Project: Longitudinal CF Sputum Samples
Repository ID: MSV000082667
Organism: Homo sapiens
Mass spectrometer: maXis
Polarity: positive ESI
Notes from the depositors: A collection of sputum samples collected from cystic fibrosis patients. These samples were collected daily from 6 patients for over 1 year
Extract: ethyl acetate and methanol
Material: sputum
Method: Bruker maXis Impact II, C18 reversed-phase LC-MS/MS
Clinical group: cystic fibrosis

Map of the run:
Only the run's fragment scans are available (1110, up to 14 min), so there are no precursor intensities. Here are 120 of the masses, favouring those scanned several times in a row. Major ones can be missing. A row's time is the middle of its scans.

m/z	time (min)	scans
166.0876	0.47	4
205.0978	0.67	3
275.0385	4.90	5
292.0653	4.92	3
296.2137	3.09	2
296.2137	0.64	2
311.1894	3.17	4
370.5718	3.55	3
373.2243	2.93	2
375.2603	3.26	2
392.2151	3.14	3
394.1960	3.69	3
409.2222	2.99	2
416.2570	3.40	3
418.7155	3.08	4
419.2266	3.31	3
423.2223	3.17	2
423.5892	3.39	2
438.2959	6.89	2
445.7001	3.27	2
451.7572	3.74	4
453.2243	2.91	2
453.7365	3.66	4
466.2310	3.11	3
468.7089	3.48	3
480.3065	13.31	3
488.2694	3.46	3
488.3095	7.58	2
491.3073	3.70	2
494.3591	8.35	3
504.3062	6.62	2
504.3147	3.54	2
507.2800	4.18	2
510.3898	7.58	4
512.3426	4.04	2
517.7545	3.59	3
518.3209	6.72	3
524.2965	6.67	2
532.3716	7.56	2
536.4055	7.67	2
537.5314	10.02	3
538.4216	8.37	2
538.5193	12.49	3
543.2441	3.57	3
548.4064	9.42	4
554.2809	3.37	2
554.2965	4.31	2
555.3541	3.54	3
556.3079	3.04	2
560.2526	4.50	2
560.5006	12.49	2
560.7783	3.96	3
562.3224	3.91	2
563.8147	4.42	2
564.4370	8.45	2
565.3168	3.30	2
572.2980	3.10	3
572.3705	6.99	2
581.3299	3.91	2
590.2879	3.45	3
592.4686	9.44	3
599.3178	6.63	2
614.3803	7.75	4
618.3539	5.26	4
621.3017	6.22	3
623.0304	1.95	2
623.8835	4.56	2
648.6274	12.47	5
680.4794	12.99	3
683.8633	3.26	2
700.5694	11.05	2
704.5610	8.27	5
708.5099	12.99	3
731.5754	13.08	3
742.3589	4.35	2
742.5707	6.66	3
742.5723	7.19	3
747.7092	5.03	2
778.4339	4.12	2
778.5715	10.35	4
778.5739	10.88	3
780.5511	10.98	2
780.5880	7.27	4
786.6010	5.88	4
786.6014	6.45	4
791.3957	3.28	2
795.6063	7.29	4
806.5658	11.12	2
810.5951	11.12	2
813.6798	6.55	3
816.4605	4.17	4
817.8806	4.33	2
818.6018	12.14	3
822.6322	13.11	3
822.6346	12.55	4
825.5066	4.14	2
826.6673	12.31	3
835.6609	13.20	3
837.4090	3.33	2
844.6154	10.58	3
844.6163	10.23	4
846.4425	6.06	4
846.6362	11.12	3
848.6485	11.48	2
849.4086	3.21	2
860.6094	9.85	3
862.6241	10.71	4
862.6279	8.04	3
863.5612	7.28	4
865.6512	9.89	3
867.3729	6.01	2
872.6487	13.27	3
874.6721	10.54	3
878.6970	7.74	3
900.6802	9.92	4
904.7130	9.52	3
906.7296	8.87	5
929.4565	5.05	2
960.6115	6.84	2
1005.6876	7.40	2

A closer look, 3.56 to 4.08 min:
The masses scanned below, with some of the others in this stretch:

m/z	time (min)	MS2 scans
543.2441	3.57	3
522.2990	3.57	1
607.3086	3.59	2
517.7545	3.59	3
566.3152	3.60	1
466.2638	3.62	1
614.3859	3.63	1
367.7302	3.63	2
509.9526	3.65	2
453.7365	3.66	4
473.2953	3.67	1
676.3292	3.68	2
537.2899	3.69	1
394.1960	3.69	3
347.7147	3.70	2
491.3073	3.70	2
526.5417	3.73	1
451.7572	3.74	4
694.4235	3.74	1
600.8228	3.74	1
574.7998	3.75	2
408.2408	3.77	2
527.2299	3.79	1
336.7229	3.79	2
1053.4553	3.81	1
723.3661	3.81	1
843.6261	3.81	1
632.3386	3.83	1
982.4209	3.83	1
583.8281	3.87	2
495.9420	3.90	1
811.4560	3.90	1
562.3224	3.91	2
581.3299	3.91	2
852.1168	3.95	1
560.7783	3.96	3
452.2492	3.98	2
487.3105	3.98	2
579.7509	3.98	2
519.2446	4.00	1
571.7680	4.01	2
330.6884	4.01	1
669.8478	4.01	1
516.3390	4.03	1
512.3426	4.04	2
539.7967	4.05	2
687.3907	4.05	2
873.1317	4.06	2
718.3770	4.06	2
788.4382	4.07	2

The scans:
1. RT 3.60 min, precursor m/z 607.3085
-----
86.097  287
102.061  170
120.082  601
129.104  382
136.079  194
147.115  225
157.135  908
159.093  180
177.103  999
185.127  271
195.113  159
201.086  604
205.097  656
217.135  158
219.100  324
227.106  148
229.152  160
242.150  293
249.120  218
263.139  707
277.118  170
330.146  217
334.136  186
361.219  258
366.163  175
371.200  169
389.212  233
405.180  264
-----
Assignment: Ion C28H43N6O9+, likely [M+H]+ of C28H42N6O9; structure open.
Annotated peaks:
  86.097: C5H12N+
  177.103: C10H13N2O+
  185.127: C9H17N2O2+
  195.113: C10H15N2O2+
  205.097: C11H13N2O2+
  227.106: C15H15O2+
  242.150: C11H20N3O3+
  263.139: C14H19N2O3+
  334.136: C11H20N5O7+
  405.180: C21H27NO7+•

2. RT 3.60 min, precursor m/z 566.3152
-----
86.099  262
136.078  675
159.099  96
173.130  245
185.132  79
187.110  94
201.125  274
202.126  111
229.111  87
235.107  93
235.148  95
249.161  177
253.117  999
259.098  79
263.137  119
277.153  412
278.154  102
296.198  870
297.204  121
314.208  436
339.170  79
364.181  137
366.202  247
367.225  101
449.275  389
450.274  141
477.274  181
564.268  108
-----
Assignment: Tentative composition C27H44N5O8+.
Annotated peaks:
  185.132: C14H17+
  201.125: C12H15N3+•
  235.107: C12H15N2O3+
  235.148: C18H19+
  249.161: C14H21N2O2+
  253.117: C12H17N2O4+
  259.098: C16H11N4+
  277.153: C15H21N2O3+
  314.208: C15H28N3O4+
  364.181: C13H26N5O7+
  366.202: C18H28N3O5+
  367.225: C24H31O3+
  449.275: C23H37N4O5+
  450.274: C24H38N2O6+•
Candidates for C27H43N5O8 [M+H]+, with the chance of each:
  CC(C)CC(N)C(=O)NC(CO)C(=O)NC(CC(C)C)C(=O)NC(Cc1ccc(O)cc1)C(=O)NC(C)C(=O)O 17%
  CCC(C)C(NC(=O)C(NC(=O)C(N)C(C)O)C(C)C)C(=O)NC(Cc1ccc(O)cc1)C(=O)NC(C)C(=O)O (in silico) 5%
  other 78%

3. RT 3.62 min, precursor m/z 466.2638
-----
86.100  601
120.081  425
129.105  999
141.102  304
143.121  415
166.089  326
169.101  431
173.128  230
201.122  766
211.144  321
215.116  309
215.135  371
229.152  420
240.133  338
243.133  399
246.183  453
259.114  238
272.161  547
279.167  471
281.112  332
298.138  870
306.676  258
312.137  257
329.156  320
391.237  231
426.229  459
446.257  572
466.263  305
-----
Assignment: Tentative composition C22H36N5O6+. This scan alone may not settle the call.
Annotated peaks:
  120.081: C8H10N+
  141.102: C7H13N2O+
  169.101: C13H13+
  173.128: C8H17N2O2+
  201.122: C9H17N2O3+
  211.144: C11H19N2O2+
  240.133: C11H18N3O3+
  243.133: C11H19N2O4+
  259.114: C10H17N3O5+•
  272.161: C12H22N3O4+
  281.112: C13H17N2O5+
  298.138: C13H20N3O5+
  312.137: C19H20O4+•
  329.156: C14H23N3O6+•
  466.263: C22H36N5O6+ precursor

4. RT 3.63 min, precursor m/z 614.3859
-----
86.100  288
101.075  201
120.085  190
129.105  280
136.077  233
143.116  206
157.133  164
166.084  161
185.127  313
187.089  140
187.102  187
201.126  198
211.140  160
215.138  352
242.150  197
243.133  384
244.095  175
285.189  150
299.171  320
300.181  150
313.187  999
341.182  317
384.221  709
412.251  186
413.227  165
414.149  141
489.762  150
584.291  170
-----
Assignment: Ion C28H52N7O8+, likely [M+H]+ of C28H51N7O8; structure open. Likely class: Carboxylic acids and derivatives. This scan alone may not settle the call.
Annotated peaks:
  157.133: C8H17N2O+
  185.127: C9H17N2O2+
  201.126: C14H17O+
  211.140: C6H19N4O4+
  215.138: C10H19N2O3+
  243.133: C11H19N2O4+
  285.189: C8H25N6O5+
  412.251: C14H34N7O7+
  413.227: C20H33N2O7+
  414.149: C15H22N6O8+•

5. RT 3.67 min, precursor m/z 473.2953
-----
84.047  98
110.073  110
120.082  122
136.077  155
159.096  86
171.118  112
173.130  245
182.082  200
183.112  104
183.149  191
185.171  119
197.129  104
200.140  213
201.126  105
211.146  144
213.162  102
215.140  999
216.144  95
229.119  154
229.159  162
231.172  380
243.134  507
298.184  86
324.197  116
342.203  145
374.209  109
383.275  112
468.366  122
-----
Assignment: Tentative composition C22H41N4O7+.
Annotated peaks:
  182.082: C12H10N2+•
  183.112: C9H15N2O2+
  183.149: C10H19N2O+
  197.129: C10H17N2O2+
  211.146: C16H19+
  213.162: C16H21+
  215.140: C10H19N2O3+
  229.119: C10H17N2O4+
  229.159: C16H21O+
  231.172: C14H21N3+•
  243.134: C11H19N2O4+
  298.184: C12H28NO7+
  324.197: C21H26NO2+
  374.209: C20H28N3O4+

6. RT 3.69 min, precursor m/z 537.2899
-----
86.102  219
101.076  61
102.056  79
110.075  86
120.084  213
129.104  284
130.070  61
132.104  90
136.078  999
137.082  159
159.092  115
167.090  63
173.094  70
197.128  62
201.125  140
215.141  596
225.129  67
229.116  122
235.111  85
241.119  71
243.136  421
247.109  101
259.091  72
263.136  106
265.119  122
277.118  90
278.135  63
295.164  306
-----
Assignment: Ion C26H41N4O8+, likely [M+H]+ of C26H40N4O8; structure open.

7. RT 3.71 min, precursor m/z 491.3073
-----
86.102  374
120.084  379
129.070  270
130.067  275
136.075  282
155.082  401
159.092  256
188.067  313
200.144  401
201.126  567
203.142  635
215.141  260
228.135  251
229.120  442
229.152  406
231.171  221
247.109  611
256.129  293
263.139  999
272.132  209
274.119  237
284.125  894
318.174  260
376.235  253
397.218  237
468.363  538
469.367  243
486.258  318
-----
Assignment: Small ions: 129.070 C10H9+.

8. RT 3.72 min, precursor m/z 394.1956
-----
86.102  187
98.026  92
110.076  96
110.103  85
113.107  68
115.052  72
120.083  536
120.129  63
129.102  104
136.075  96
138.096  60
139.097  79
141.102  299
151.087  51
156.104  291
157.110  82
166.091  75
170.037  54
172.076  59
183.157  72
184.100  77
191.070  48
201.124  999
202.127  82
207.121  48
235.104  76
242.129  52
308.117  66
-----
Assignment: Ion C19H28N3O6+, likely [M+H]+ of C19H27N3O6; structure open.
Annotated peaks:
  113.107: C6H13N2+
  129.102: C6H13N2O+
  136.075: C8H10NO+
  141.102: C7H13N2O+
  151.087: C8H11N2O+
  172.076: C11H10NO+
  191.070: C11H11O3+
  201.124: C9H17N2O3+
  242.129: C14H16N3O+
Candidates for C19H27N3O6 [M+H]+, with the chance of each:
  Asp-Leu-Phe, CC(C)CC(NC(=O)C(N)CC(=O)O)C(=O)NC(Cc1ccccc1)C(=O)O 14%
  Asp-Ile-Phe, CCC(C)C(NC(=O)C(N)CC(=O)O)C(=O)NC(Cc1ccccc1)C(=O)O 5%
  other 81%

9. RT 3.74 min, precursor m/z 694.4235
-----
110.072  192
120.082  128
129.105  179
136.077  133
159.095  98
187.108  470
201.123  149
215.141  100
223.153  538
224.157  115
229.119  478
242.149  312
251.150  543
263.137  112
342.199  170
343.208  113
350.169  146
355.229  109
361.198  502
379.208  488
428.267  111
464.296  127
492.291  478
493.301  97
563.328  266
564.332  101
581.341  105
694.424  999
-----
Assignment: Ion C32H56N9O8+, likely [M+H]+ of C32H55N9O8; structure open.
Annotated peaks:
  136.077: C8H10NO+
  187.108: C8H15N2O3+
  201.123: C9H17N2O3+
  215.141: C15H19O+
  223.153: C10H23O5+
  242.149: C11H20N3O3+
  694.424: C32H56N9O8+ precursor

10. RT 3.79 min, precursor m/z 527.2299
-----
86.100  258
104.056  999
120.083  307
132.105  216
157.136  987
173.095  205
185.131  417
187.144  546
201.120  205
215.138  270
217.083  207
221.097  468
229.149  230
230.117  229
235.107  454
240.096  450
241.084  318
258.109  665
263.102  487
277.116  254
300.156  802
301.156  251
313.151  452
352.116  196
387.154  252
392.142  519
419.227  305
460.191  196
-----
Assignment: No confident match or formula.

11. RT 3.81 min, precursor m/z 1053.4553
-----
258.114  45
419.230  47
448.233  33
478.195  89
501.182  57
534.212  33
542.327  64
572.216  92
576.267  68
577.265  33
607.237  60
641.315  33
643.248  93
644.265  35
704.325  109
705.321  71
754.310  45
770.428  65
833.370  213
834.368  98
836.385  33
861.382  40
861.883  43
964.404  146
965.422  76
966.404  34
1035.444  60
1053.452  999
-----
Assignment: Precursor loses H2O to 1035.444.

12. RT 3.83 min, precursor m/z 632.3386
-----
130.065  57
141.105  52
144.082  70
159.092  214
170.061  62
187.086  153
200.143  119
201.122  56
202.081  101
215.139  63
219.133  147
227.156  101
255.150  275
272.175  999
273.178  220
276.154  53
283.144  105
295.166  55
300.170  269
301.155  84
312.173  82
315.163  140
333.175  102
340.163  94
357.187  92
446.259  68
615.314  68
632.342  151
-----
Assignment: Tentative composition C30H46N7O8+. This scan alone may not settle the call.
Annotated peaks:
  130.065: C9H8N+
  159.092: C10H11N2+
  187.086: C11H11N2O+
  200.143: C14H18N+
  201.122: C9H17N2O3+
  202.081: C7H12N3O4+
  215.139: C10H19N2O3+
  255.150: C16H19N2O+
  272.175: C16H22N3O+
  276.154: C11H22N3O5+
  283.144: C17H19N2O2+
  300.170: C17H22N3O2+
  301.155: C17H21N2O3+
  312.173: C23H22N+
  333.175: C13H25N4O6+
  446.259: C19H36N5O7+
  615.314: C30H43N6O8+ (loss of NH3)
  632.342: C30H46N7O8+ precursor

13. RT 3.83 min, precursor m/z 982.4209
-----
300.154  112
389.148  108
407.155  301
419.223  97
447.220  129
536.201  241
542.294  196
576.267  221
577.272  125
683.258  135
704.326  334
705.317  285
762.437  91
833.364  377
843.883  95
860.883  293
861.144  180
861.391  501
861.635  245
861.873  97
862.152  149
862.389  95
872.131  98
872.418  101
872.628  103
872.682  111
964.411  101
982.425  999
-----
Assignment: Precursor loses H2O to 964.411.

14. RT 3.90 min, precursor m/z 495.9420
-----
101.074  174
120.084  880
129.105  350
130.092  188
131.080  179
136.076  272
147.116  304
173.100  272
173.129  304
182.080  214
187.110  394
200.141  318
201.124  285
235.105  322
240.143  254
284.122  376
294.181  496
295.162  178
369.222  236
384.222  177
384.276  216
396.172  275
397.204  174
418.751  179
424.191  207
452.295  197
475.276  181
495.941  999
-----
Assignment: Small ions: 147.116 C11H15+, 136.076 C8H10NO+. Possible markers: 136.076 (tyrosine immonium).

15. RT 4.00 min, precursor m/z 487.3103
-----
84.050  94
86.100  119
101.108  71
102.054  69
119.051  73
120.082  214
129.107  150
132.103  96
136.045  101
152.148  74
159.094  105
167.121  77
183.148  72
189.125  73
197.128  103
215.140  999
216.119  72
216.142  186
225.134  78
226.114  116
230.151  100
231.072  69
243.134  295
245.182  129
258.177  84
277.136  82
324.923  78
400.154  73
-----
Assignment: Ion C23H43N4O7+, likely [M+H]+ of C23H42N4O7; structure open. This scan alone may not settle the call.
Annotated peaks:
  101.108: C5H13N2+
  102.054: C4H8NO2+
  183.148: C10H19N2O+
  197.128: C10H17N2O2+
  215.140: C13H17N3+•
  225.134: C10H17N4O2+
  231.072: C7H11N4O5+
  243.134: C11H19N2O4+

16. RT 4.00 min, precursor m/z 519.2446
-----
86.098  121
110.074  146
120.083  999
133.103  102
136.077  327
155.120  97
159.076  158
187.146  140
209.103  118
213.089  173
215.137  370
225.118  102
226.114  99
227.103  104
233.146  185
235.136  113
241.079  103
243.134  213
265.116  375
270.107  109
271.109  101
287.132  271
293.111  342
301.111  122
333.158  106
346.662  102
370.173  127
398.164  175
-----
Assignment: Tentative composition C25H35N4O8+. This scan alone may not settle the call.
Annotated peaks:
  159.076: C6H11N2O3+
  225.118: C6H17N4O5+
  227.103: C10H15N2O4+
  235.136: C17H17N+•
  243.134: C11H19N2O4+
  265.116: C13H17N2O4+
  270.107: C11H16N3O5+
  293.111: C14H17N2O5+
  333.158: C18H23NO5+•
  398.164: C18H26N2O8+•
Candidates for C25H36N4O9 [M+H-H2O]+, with the chance of each:
  CCC(C)C(NC(=O)C(CCC(=O)O)NC(=O)C(CCC(=O)O)NC(=O)C(N)Cc1ccccc1)C(=O)O 11%
  other 89%

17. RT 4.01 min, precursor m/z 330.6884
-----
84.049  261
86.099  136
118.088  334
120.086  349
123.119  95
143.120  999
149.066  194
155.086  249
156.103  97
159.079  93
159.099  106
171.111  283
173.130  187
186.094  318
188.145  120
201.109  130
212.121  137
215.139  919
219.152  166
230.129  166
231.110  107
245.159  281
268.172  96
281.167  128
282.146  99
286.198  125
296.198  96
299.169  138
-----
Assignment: Unassigned.

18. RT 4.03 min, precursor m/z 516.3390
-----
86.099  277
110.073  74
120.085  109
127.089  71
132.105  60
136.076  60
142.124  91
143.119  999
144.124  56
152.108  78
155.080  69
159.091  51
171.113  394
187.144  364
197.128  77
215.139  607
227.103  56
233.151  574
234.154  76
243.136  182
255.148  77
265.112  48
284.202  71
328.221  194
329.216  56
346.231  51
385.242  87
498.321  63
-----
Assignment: Ion C24H46N5O7+, likely [M+H]+ of C24H45N5O7; structure open. Likely class: Carboxylic acids and derivatives.
Annotated peaks:
  136.076: C8H10NO+
  152.108: C9H14NO+
  155.080: C7H11N2O2+
  159.091: C10H11N2+
  171.113: C8H15N2O2+
  187.144: C9H19N2O2+
  197.128: C10H17N2O2+
  215.139: C10H19N2O3+
  227.103: C10H15N2O4+
  233.151: C13H19N3O+•
  255.148: C16H19N2O+
  265.112: C8H17N4O6+
  328.221: C16H30N3O4+
  329.216: C15H29N4O4+
  346.231: C16H32N3O5+
  385.242: C18H33N4O5+

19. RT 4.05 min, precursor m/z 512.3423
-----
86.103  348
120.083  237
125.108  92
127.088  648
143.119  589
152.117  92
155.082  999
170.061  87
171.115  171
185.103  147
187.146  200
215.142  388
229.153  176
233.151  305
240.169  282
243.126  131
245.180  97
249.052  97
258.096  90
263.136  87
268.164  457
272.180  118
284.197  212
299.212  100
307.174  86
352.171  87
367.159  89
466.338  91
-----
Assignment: Tentative composition C25H46N5O6+. This scan alone may not settle the call.
Annotated peaks:
  125.108: C7H13N2+
  152.117: C8H14N3+
  155.082: C7H11N2O2+
  171.115: C13H15+
  185.103: C7H13N4O2+
  215.142: C15H19O+
  229.153: C11H21N2O3+
  240.169: C12H22N3O2+
  243.126: C15H17NO2+•
  268.164: C13H22N3O3+
  284.197: C14H26N3O3+
  307.174: C15H23N4O3+
  466.338: C24H44N5O4+ (loss of CH2O2)

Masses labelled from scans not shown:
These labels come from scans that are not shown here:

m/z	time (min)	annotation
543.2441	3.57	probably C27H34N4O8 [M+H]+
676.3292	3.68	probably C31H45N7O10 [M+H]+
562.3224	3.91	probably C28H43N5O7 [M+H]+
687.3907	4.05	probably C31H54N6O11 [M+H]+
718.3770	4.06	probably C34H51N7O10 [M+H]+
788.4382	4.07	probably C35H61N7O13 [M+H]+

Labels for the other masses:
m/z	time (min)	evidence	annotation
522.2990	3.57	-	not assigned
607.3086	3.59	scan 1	probably C28H42N6O9 [M+H]+
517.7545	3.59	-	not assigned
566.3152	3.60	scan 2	tentatively C27H44N5O8+
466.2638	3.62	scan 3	tentatively C22H36N5O6+
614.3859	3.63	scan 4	probably C28H51N7O8 [M+H]+
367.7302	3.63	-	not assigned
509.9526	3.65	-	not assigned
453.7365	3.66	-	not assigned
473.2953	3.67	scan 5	tentatively C22H41N4O7+
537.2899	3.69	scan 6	probably C26H40N4O8 [M+H]+
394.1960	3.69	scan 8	probably C19H27N3O6 [M+H]+
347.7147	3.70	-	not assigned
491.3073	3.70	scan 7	not assigned
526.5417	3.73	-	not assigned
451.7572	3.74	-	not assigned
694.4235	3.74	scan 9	probably C32H55N9O8 [M+H]+
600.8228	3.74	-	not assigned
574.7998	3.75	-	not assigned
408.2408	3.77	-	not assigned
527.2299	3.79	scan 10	not assigned
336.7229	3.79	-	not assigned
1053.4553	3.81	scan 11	not assigned
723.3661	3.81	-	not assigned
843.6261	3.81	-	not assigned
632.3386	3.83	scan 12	tentatively C30H46N7O8+
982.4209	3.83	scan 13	not assigned
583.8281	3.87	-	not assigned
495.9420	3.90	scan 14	not assigned
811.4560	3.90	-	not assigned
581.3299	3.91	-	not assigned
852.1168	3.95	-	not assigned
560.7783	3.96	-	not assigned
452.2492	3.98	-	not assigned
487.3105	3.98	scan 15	probably C23H42N4O7 [M+H]+
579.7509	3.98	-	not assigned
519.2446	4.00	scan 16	tentatively C25H35N4O8+
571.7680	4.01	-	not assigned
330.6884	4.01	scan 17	not assigned
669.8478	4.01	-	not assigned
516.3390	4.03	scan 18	probably C24H45N5O7 [M+H]+
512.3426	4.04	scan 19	tentatively C25H46N5O6+
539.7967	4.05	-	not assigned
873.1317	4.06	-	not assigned